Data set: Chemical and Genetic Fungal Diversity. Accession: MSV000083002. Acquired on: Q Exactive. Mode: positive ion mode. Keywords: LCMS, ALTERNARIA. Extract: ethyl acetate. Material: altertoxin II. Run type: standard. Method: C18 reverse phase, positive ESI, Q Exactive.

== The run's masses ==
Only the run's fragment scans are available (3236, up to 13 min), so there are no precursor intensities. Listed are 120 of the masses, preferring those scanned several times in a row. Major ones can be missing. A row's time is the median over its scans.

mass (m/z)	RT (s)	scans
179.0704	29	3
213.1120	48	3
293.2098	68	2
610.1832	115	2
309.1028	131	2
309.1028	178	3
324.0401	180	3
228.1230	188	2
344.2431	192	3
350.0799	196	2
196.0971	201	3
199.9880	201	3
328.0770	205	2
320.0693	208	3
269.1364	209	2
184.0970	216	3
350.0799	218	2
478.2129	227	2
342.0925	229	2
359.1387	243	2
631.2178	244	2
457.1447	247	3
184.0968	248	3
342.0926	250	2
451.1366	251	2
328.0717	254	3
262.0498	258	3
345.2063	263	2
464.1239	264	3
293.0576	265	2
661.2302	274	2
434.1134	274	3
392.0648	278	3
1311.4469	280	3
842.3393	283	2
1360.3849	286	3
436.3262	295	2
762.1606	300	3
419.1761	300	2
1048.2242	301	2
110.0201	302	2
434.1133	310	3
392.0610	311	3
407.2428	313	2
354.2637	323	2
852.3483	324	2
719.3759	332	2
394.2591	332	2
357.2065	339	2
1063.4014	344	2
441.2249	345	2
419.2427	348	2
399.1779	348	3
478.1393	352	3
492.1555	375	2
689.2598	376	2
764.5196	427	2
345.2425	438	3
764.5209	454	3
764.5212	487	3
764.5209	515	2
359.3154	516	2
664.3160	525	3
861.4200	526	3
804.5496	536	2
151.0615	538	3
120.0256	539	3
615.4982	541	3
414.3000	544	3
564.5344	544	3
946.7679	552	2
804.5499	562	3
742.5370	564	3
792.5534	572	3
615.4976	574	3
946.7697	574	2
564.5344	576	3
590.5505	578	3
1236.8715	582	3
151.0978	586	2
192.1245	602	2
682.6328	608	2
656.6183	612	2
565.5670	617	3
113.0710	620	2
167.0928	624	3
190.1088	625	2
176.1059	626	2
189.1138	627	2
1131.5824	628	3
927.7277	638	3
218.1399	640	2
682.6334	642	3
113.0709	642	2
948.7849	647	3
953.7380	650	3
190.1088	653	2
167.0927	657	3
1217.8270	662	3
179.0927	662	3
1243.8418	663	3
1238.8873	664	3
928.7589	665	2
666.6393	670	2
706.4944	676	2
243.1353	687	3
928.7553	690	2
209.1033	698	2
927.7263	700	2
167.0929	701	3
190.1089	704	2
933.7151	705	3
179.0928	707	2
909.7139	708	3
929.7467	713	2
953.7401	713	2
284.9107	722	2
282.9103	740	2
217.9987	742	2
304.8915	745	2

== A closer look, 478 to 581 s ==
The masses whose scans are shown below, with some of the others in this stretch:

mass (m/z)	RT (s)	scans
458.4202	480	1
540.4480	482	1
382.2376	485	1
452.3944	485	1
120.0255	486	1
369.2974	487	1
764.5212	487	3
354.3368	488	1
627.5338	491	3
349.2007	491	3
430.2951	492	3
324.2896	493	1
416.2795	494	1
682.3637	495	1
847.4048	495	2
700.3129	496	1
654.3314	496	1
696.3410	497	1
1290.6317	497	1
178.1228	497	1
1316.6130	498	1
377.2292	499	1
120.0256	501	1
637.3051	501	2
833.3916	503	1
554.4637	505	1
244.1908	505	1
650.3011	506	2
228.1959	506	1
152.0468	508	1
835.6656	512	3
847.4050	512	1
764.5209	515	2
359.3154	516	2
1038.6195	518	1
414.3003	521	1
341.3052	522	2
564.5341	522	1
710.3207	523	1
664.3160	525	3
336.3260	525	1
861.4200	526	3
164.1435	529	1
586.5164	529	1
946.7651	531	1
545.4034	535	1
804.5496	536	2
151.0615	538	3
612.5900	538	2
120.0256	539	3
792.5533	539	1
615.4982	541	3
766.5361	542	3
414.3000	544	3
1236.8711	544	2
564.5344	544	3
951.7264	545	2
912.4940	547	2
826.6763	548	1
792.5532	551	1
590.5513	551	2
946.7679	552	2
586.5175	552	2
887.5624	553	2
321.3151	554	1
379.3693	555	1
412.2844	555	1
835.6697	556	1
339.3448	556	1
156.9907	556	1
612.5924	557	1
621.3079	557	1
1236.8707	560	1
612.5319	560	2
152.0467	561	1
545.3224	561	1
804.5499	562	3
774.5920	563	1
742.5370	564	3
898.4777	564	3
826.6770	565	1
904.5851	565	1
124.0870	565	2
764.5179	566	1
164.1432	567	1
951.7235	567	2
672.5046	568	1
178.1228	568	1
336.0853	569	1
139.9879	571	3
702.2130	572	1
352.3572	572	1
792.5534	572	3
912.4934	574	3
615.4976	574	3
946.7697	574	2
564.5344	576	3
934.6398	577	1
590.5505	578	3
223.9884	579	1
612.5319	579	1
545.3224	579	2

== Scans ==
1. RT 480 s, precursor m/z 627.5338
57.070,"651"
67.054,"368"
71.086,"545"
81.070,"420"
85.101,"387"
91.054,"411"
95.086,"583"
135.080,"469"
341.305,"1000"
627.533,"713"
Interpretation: Ion formula probably C41H71O4+.
Assigned peaks: 57.070 = C4H9+; 67.054 = C5H7+; 71.086 = C5H11+; 81.070 = C6H9+; 85.101 = C6H13+; 91.054 = C7H7+; 95.086 = C7H11+; 135.080 = C9H11O+; 341.305 = C21H41O3+; 627.533 = C41H71O4+ (precursor)

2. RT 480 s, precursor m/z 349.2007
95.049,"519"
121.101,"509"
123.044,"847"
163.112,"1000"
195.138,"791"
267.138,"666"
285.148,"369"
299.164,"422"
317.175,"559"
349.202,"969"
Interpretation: Ion formula C20H29O5+; adduct and structure open.
Assigned peaks: 95.049 = C6H7O+; 121.101 = C9H13+; 123.044 = C7H7O2+; 163.112 = C11H15O+ (loss of C9H14O4); 195.138 = C12H19O2+ (loss of C8H10O3); 267.138 = C18H19O2+; 285.148 = C18H21O3+; 299.164 = C19H23O3+; 317.175 = C19H25O4+ (loss of CH4O); 349.202 = C20H29O5+ (precursor)

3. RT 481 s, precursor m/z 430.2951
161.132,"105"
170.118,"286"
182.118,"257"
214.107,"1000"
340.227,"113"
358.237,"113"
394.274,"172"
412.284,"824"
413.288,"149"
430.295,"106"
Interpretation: [M+H]+ of C26H39NO4; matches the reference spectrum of CCC(C)c1c(O)c(C(=O)C2C3C(C)CC(C)CC3C=CC2C2(C)OC2C)c(O)n1C. A positional isomer or stereoisomer could give the same spectrum.
Assigned peaks: 161.132 = C12H17+; 170.118 = C9H16NO2+ from *c1c(O)c(C(C)CC)n(C)c1O; 182.118 = C10H16NO2+; 214.107 = C10H16NO4+; 340.227 = C22H30NO2+ (loss of C4H10O2); 358.237 = C22H32NO3+ from *C1C=CC2CC(C)CC(C)C2C1C(=O)c1c(O)c(C(C)CC)n(C)c1O; 394.274 = C26H36NO2+ (loss of 2 H2O); 412.284 = C26H38NO3+ (loss of H2O); 430.295 = C26H40NO4+ (precursor)

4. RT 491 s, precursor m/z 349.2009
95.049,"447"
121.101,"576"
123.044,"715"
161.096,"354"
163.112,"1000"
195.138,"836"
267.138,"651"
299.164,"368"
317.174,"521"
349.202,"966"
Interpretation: Ion formula C20H29O5+; adduct and structure open.
Assigned peaks: 95.049 = C6H7O+; 121.101 = C9H13+; 123.044 = C7H7O2+; 161.096 = C11H13O+ (loss of C9H16O4); 163.112 = C11H15O+ (loss of C9H14O4); 195.138 = C12H19O2+ (loss of C8H10O3); 267.138 = C18H19O2+; 299.164 = C19H23O3+; 317.174 = C19H25O4+ (loss of CH4O); 349.202 = C20H29O5+ (precursor)

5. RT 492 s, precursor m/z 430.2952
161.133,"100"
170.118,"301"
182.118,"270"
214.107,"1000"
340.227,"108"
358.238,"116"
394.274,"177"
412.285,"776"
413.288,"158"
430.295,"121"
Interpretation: C26H39NO4, [M+H]+, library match (level 2). SMILES CCC(C)c1c(O)c(C(=O)C2C3C(C)CC(C)CC3C=CC2C2(C)OC2C)c(O)n1C A positional isomer or stereoisomer could give the same spectrum.
Assigned peaks: 161.133 = C12H17+; 170.118 = C9H16NO2+ from *c1c(O)c(C(C)CC)n(C)c1O; 182.118 = C10H16NO2+; 214.107 = C10H16NO4+; 340.227 = C22H30NO2+ (loss of C4H10O2); 358.238 = C22H32NO3+ from *C1C=CC2CC(C)CC(C)C2C1C(=O)c1c(O)c(C(C)CC)n(C)c1O; 394.274 = C26H36NO2+ (loss of 2 H2O); 412.285 = C26H38NO3+ (loss of H2O); 430.295 = C26H40NO4+ (precursor)

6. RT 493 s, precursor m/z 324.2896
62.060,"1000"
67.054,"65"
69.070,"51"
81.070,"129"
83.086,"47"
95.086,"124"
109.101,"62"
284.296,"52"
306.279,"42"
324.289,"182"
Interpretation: [M+H]+ of NAE 18:2, C20H37NO2.
Assigned peaks: 62.060 = C2H8NO+; 67.054 = C5H7+; 69.070 = C5H9+; 81.070 = C6H9+; 83.086 = C6H11+; 95.086 = C7H11+; 109.101 = C8H13+; 306.279 = C20H36NO+ (loss of H2O); 324.289 = C20H38NO2+ (precursor)

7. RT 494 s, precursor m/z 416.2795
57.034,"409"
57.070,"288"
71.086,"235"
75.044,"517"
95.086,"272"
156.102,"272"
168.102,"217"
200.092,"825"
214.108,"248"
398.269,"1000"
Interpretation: Ion C25H38NO4+, likely [M+H]+ of C25H37NO4; structure open.
Assigned peaks: 57.034 = C3H5O+; 57.070 = C4H9+; 71.086 = C5H11+; 75.044 = C3H7O2+; 95.086 = C7H11+; 156.102 = C8H14NO2+; 168.102 = C9H14NO2+; 200.092 = C9H14NO4+; 214.108 = C10H16NO4+; 398.269 = C25H36NO3+ (loss of H2O)

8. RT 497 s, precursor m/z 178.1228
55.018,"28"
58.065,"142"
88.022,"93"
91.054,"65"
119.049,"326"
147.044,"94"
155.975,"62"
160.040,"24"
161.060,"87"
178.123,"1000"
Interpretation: Ion formula C11H16NO+; adduct and structure open.
Assigned peaks: 55.018 = C3H3O+ (loss of C8H13N); 58.065 = C3H8N+ (loss of C8H8O); 91.054 = C7H7+ (loss of C4H9NO); 119.049 = C8H7O+ (loss of C3H9N); 178.123 = C11H16NO+ (precursor)
Candidates for C11H16NO [M]+, with the chance of each: (2-formylphenyl)methyl-trimethylazanium, C[N+](C)(C)Cc1ccccc1C=O 16%; trimethyl(phenacyl)azanium, C[N+](C)(C)CC(=O)c1ccccc1 9%; (3-formylphenyl)methyl-trimethylazanium, C[N+](C)(C)Cc1cccc(C=O)c1 6%; other 69%

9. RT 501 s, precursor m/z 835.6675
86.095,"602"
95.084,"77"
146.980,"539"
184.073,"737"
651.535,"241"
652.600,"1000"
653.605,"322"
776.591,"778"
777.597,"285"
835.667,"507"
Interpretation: Likely the lipid SM 42:2;O2 (C47H93N2O6P, [M+Na]+).
Assigned peaks: 652.600 = C42H79NNaO2+ (loss of C5H14NO4P); 776.591 = C44H84NNaO6P+ (loss of C3H9N); 835.667 = C47H93N2NaO6P+ (precursor)

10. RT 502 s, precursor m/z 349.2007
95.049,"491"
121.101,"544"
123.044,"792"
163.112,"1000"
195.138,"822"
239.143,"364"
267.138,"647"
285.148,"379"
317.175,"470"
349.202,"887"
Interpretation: Ion formula C20H29O5+; adduct and structure open.
Assigned peaks: 95.049 = C6H7O+; 121.101 = C9H13+; 123.044 = C7H7O2+; 163.112 = C11H15O+ (loss of C9H14O4); 195.138 = C12H19O2+ (loss of C8H10O3); 239.143 = C17H19O+; 267.138 = C18H19O2+; 285.148 = C18H21O3+; 317.175 = C19H25O4+ (loss of CH4O); 349.202 = C20H29O5+ (precursor)

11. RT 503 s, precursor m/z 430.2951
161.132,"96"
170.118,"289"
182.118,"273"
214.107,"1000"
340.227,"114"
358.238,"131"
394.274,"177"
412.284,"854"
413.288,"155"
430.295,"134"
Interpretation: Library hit: CCC(C)c1c(O)c(C(=O)C2C3C(C)CC(C)CC3C=CC2C2(C)OC2C)c(O)n1C; C26H39NO4; [M+H]+.
Assigned peaks: 161.132 = C12H17+; 170.118 = C9H16NO2+ from *c1c(O)c(C(C)CC)n(C)c1O; 182.118 = C10H16NO2+; 214.107 = C10H16NO4+; 340.227 = C22H30NO2+ (loss of C4H10O2); 358.238 = C22H32NO3+ from *C1C=CC2CC(C)CC(C)C2C1C(=O)c1c(O)c(C(C)CC)n(C)c1O; 394.274 = C26H36NO2+ (loss of 2 H2O); 412.284 = C26H38NO3+ (loss of H2O); 430.295 = C26H40NO4+ (precursor)

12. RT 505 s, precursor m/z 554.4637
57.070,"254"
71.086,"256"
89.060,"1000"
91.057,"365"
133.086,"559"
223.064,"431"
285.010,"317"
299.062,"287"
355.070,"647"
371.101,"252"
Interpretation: Ion C29H64NO8+, likely [M+NH4]+ of C29H60O8; structure open.

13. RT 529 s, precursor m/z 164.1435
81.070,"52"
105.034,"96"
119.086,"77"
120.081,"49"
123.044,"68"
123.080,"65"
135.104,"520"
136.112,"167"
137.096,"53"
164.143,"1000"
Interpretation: Ion C11H18N+, likely [M+H]+ of C11H17N; structure open.
Assigned peaks: 81.070 = C6H9+ (loss of C5H9N); 119.086 = C9H11+ (loss of C2H7N); 120.081 = C8H10N+ (loss of C3H8); 135.104 = C9H13N+•; 136.112 = C9H14N+ (loss of C2H4); 164.143 = C11H18N+ (precursor)
Candidates for C11H17N [M+H]+, with the chance of each: N,N-diethyl-3-methylaniline, CCN(CC)c1cccc(C)c1 14%; other 86%

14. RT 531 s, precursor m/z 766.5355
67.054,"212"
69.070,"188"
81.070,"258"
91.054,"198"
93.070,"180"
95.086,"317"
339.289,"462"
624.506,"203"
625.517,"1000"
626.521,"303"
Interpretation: Ion formula C43H77NO8P+; adduct and structure open.
Assigned peaks: 67.054 = C5H7+; 69.070 = C5H9+; 81.070 = C6H9+; 91.054 = C7H7+; 93.070 = C7H9+; 95.086 = C7H11+; 339.289 = C21H39O3+

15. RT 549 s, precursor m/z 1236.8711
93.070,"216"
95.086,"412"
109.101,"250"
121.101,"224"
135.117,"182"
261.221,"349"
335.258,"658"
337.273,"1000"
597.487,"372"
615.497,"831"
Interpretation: Low-mass fragments fit 135.117 C10H15+, 121.101 C9H13+, 109.101 C8H13+, 95.086 C7H11+, 93.070 C7H9+.

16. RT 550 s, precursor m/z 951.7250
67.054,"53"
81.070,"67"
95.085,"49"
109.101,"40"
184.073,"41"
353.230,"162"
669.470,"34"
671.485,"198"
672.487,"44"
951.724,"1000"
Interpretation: Ion formula probably C57H100NaO9+.
Assigned peaks: 67.054 = C5H7+; 81.070 = C6H9+; 95.085 = C7H11+; 109.101 = C8H13+; 353.230 = C18H34NaO5+; 669.470 = C39H66NaO7+; 671.485 = C39H68NaO7+; 951.724 = C57H100NaO9+ (precursor)

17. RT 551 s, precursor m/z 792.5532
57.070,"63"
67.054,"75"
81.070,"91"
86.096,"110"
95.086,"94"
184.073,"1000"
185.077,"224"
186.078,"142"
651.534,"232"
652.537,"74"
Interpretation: Ion formula probably C45H79NO8P+.
Assigned peaks: 57.070 = C4H9+; 67.054 = C5H7+; 81.070 = C6H9+; 86.096 = C5H12N+; 95.086 = C7H11+; 184.073 = C5H15NO4P+; 651.534 = C43H71O4+ (loss of C2H8NO4P)

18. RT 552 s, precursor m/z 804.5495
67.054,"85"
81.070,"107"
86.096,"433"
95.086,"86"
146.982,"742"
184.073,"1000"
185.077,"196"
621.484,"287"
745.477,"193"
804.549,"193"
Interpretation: Ion formula probably C44H80NNaO8P+.
Assigned peaks: 67.054 = C5H7+; 81.070 = C6H9+; 86.096 = C5H12N+; 95.086 = C7H11+; 146.982 = C2H5NaO4P+; 745.477 = C41H71NaO8P+ (loss of C3H9N); 804.549 = C44H80NNaO8P+ (precursor)

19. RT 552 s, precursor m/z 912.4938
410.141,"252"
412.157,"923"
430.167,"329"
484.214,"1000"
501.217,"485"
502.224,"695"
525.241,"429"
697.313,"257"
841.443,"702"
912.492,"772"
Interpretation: Unknown.

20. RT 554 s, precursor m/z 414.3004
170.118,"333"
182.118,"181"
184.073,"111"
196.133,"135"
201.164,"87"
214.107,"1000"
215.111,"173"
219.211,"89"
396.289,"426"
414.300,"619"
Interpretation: Ion C26H40NO3+, likely [M+H]+ of C26H39NO3; structure open.

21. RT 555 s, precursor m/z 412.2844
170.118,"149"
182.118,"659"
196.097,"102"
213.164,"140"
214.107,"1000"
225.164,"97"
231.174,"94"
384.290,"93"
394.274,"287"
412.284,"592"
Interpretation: Ion formula C26H38NO3+; adduct and structure open.
Assigned peaks: 170.118 = C9H16NO2+; 182.118 = C10H16NO2+; 196.097 = C10H14NO3+; 213.164 = C16H21+ (loss of C10H17NO3); 225.164 = C17H21+ (loss of C9H17NO3); 231.174 = C16H23O+ (loss of C10H15NO2); 384.290 = C25H38NO2+ (loss of CO); 394.274 = C26H36NO2+ (loss of H2O); 412.284 = C26H38NO3+ (precursor)

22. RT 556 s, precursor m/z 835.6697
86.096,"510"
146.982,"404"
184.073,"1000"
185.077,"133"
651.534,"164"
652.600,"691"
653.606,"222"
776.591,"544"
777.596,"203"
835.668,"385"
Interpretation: Ion formula C47H93N2NaO6P+; adduct and structure open. Likely class: Sphingolipids.
Assigned peaks: 86.096 = C5H12N+; 146.982 = C2H5NaO4P+; 652.600 = C42H79NNaO2+ (loss of C5H14NO4P); 776.591 = C44H84NNaO6P+ (loss of C3H9N); 835.668 = C47H93N2NaO6P+ (precursor)

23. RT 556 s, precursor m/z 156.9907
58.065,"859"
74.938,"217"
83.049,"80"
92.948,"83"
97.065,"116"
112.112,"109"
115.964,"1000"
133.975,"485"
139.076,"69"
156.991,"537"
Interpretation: Not annotated.

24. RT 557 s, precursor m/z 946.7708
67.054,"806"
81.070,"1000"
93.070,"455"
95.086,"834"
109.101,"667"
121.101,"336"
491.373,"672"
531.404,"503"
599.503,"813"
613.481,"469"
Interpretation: Ion formula probably C57H104NO9+.
Assigned peaks: 67.054 = C5H7+; 81.070 = C6H9+; 93.070 = C7H9+; 95.086 = C7H11+; 109.101 = C8H13+; 121.101 = C9H13+; 491.373 = C30H51O5+; 531.404 = C33H55O5+; 599.503 = C39H67O4+; 613.481 = C39H65O5+

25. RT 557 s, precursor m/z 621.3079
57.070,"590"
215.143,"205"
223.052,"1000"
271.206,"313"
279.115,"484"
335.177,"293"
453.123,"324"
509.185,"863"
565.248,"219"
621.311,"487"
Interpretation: Ion C33H51O7P2+, likely [M+H]+ of C33H50O7P2; structure open.
Assigned peaks: 57.070 = C4H9+; 215.143 = C15H19O+; 223.052 = C11H12O3P+; 271.206 = C19H27O+; 279.115 = C15H20O3P+; 335.177 = C19H28O3P+; 453.123 = C21H27O7P2+ (loss of C12H24); 509.185 = C25H35O7P2+ (loss of C8H16); 565.248 = C29H43O7P2+ (loss of C4H8); 621.311 = C33H51O7P2+ (precursor)

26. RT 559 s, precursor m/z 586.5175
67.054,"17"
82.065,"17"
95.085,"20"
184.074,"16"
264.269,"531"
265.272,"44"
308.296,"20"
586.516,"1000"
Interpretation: Ion C36H69NNaO3+, likely [M+Na]+ of C36H69NO3; structure open. This ion alone may not settle the call.
Assigned peaks: 264.269 = C18H34N+; 586.516 = C36H69NNaO3+ (precursor)

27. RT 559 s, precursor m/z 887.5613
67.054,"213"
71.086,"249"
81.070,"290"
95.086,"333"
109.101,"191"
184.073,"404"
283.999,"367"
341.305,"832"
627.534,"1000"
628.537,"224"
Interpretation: Low-mass fragments fit 109.101 C8H13+, 95.086 C7H11+, 81.070 C6H9+, 71.086 C5H11+, 67.054 C5H7+.

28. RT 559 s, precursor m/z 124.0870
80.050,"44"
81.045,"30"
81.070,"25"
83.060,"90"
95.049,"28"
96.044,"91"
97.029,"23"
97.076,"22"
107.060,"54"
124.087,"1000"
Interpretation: Ion formula C6H10N3+; adduct and structure open. Likely class: Diazines.
Assigned peaks: 80.050 = C5H6N+ (loss of CH4N2); 81.045 = C4H5N2+ (loss of C2H5N); 83.060 = C4H7N2+ (loss of C2H3N); 97.076 = C5H9N2+ (loss of HCN); 107.060 = C6H7N2+ (loss of NH3); 124.087 = C6H10N3+ (precursor)

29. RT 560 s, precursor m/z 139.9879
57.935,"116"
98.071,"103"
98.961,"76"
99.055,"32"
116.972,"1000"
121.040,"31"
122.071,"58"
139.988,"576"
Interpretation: Not annotated.

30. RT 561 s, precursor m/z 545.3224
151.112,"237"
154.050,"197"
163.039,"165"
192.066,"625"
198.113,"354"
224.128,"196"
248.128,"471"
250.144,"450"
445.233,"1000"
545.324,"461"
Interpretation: Formula candidates: C30H45N2O7+ 0.77. Assuming C30H45N2O7+: peaks explained: 445.233 C24H33N2O6+, 250.144 C14H20NO3+, 248.128 C14H18NO3+, 224.128 C12H18NO3+, 198.113 C10H16NO3+, 192.066 C10H10NO3+, 163.039 C9H7O3+, 154.050 C7H8NO3+, 151.112 C10H15O+.

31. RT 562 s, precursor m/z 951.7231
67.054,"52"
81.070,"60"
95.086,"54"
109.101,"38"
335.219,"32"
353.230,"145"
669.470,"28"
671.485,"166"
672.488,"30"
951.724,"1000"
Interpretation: Ion formula probably C57H100NaO9+.
Assigned peaks: 67.054 = C5H7+; 81.070 = C6H9+; 95.086 = C7H11+; 109.101 = C8H13+; 335.219 = C18H32NaO4+; 353.230 = C18H34NaO5+; 669.470 = C39H66NaO7+; 671.485 = C39H68NaO7+; 951.724 = C57H100NaO9+ (precursor)

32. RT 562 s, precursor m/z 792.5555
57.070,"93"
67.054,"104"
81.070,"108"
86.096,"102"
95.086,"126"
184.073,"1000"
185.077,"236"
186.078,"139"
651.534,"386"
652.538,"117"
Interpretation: Ion formula probably C45H79NO8P+.
Assigned peaks: 57.070 = C4H9+; 67.054 = C5H7+; 81.070 = C6H9+; 86.096 = C5H12N+; 95.086 = C7H11+; 184.073 = C5H15NO4P+; 651.534 = C43H71O4+ (loss of C2H8NO4P)

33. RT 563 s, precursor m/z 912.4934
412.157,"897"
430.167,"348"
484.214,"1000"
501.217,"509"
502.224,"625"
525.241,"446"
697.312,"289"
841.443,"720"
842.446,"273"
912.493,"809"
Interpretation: No confident match or formula.

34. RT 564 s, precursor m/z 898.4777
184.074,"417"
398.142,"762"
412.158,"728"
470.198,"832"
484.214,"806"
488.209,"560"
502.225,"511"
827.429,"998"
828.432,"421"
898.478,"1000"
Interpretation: No confident match or formula.

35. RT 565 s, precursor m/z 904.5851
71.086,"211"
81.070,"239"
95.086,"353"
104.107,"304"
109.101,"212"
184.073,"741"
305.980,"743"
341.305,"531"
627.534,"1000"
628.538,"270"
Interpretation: Low-mass fragments fit 109.101 C8H13+, 104.107 C5H14NO+, 95.086 C7H11+, 81.070 C6H9+, 71.086 C5H11+. Often a marker: 104.107 (choline); isomers are possible.

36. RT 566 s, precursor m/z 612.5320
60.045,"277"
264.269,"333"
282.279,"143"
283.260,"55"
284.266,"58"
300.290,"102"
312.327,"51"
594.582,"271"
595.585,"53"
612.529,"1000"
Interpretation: Low-mass fragments fit 60.045 C2H6NO+.

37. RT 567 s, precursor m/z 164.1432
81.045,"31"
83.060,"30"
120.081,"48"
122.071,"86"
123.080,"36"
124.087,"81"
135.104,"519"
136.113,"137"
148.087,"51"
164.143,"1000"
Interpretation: Ion formula probably C11H18N+.
Assigned peaks: 120.081 = C8H10N+ (loss of C3H8); 135.104 = C9H13N+•; 136.113 = C9H14N+ (loss of C2H4); 164.143 = C11H18N+ (precursor)
Candidates for C11H17N [M+H]+, with the chance of each: N,N-diethyl-3-methylaniline, CCN(CC)c1cccc(C)c1 9%; N,2-diethyl-6-methylaniline, CCNc1c(C)cccc1CC 3%; other 88%

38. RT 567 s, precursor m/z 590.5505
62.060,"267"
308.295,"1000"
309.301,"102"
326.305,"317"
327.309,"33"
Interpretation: Ion C38H72NO3+, likely [M+H]+ of C38H71NO3; structure open.
Assigned peaks: 62.060 = C2H8NO+; 308.295 = C20H38NO+; 326.305 = C20H40NO2+

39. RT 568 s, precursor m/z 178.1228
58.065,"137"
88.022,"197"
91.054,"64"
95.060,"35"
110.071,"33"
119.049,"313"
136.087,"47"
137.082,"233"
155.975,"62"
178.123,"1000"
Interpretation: Ion C11H16NO+, likely [M]+ of C11H16NO; structure open.

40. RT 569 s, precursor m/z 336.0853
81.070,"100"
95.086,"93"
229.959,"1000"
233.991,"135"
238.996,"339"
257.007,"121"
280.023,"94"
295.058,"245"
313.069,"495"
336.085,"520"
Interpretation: Low-mass fragments fit 95.086 C7H11+, 81.070 C6H9+.

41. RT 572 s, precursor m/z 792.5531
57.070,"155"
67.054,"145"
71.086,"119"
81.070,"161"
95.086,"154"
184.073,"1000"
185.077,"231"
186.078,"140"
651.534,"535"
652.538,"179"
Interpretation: Ion formula probably C45H79NO8P+.
Assigned peaks: 57.070 = C4H9+; 67.054 = C5H7+; 71.086 = C5H11+; 81.070 = C6H9+; 95.086 = C7H11+; 184.073 = C5H15NO4P+; 651.534 = C43H71O4+ (loss of C2H8NO4P)

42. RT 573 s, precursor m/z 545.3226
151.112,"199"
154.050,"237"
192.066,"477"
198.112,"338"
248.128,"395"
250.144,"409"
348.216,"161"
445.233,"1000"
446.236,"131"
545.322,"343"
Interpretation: Formula candidates: C30H45N2O7+ 0.65. Assuming C30H45N2O7+: fragment formulas: 445.233 C24H33N2O6+, 250.144 C14H20NO3+, 248.128 C14H18NO3+, 198.112 C10H16NO3+, 192.066 C10H10NO3+, 154.050 C7H8NO3+, 151.112 C10H15O+.

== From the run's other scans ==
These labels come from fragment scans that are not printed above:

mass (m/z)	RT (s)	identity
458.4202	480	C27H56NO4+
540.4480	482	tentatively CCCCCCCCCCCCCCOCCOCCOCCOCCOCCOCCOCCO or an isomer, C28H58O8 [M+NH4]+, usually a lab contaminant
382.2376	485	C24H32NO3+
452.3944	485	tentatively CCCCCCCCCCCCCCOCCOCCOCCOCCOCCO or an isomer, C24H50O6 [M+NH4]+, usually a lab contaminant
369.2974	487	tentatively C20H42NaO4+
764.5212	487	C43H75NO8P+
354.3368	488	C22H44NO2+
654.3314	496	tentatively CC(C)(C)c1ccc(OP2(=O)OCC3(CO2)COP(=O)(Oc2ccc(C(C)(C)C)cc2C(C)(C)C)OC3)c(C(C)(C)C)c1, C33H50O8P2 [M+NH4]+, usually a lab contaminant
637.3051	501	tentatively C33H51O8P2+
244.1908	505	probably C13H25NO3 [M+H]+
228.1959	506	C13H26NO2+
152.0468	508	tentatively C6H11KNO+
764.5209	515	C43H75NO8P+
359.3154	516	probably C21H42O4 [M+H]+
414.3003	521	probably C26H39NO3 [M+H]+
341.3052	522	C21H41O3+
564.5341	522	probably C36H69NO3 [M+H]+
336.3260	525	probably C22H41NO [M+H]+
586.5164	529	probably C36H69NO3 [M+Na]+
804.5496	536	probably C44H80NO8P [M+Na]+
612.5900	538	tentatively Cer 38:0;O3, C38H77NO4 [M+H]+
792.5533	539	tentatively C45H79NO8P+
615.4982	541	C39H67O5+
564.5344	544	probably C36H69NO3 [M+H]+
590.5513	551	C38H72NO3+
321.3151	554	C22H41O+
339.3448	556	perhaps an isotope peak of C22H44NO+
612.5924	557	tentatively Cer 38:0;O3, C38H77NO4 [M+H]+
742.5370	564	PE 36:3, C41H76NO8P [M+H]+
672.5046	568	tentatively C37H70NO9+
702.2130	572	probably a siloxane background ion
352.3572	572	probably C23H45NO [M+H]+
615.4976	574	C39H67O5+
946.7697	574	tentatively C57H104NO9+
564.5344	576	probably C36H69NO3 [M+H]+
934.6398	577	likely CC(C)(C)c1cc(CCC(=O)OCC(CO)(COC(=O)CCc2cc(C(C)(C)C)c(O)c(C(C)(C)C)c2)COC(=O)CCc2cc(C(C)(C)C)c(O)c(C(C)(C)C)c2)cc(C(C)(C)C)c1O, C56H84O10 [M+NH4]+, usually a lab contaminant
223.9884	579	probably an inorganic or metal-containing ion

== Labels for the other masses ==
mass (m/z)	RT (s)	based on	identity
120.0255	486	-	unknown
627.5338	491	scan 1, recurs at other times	tentatively C41H71O4+ (perhaps background, or a peak's tail)
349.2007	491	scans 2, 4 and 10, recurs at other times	C20H29O5+ (perhaps background, or a peak's tail)
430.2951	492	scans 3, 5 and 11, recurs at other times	putatively CCC(C)c1c(O)c(C(=O)C2C3C(C)CC(C)CC3C=CC2C2(C)OC2C)c(O)n1C, C26H39NO4 [M+H]+ (perhaps background, or a peak's tail)
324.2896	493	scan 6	NAE 18:2, C20H37NO2 [M+H]+
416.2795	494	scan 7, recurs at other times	probably C25H37NO4 [M+H]+ (perhaps background, or a peak's tail)
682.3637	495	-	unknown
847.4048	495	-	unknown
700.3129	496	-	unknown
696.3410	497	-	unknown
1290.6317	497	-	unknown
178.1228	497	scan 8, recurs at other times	C11H16NO+ (perhaps background, or a peak's tail)
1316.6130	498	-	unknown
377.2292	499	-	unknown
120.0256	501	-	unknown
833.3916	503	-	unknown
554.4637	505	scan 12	probably C29H60O8 [M+NH4]+
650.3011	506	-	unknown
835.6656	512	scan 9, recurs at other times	likely SM 42:2;O2, C47H93N2O6P [M+Na]+ (perhaps background, or a peak's tail)
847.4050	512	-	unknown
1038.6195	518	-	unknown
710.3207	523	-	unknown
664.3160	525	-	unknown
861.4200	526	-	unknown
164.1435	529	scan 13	probably C11H17N [M+H]+
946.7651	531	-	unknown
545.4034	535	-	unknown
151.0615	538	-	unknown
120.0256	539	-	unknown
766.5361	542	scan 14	C43H77NO8P+
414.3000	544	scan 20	probably C26H39NO3 [M+H]+
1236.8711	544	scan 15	unknown
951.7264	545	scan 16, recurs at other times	tentatively C57H100NaO9+ (perhaps background, or a peak's tail)
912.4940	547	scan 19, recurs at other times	unknown (perhaps background, or a peak's tail)
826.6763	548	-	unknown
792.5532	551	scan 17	tentatively C45H79NO8P+
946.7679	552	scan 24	tentatively C57H104NO9+
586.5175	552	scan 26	probably C36H69NO3 [M+Na]+
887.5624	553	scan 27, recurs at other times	unknown (perhaps background, or a peak's tail)
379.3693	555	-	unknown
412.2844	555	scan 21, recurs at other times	C26H38NO3+ (perhaps background, or a peak's tail)
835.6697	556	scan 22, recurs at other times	C47H93N2NaO6P+ (perhaps background, or a peak's tail)
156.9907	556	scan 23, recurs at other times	unknown (perhaps background, or a peak's tail)
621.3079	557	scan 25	probably C33H50O7P2 [M+H]+
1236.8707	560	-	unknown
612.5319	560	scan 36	unknown
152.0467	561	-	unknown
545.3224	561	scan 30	unknown
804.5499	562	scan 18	tentatively C44H80NNaO8P+
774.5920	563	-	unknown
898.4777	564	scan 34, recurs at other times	unknown (perhaps background, or a peak's tail)
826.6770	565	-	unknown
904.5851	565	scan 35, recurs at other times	unknown (perhaps background, or a peak's tail)
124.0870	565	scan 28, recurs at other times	C6H10N3+ (perhaps background, or a peak's tail)
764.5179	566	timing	probably [M+Na]+ of the molecule that gives 742.5370 (PE 36:3)
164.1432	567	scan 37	tentatively C11H18N+
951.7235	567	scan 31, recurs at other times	tentatively C57H100NaO9+ (perhaps background, or a peak's tail)
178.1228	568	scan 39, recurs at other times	probably C11H16NO [M]+ (perhaps background, or a peak's tail)
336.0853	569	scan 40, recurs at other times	unknown (perhaps background, or a peak's tail)
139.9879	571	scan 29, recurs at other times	unknown (perhaps background, or a peak's tail)
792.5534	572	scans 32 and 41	tentatively C45H79NO8P+
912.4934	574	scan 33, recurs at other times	unknown (perhaps background, or a peak's tail)
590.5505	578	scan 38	probably C38H71NO3 [M+H]+
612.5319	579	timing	probably [M+Na]+ of the molecule that gives 590.5505 (C38H71NO3)
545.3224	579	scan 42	unknown

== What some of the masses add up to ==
- At 564 s, 2 masses probably come from one molecule, PE 36:3 (C41H76NO8P): 742.5370 [M+H]+ and 764.5179 [M+Na]+.
- At 578 s, 2 masses probably come from one molecule, C38H71NO3: 590.5505 [M+H]+ and 612.5319 [M+Na]+.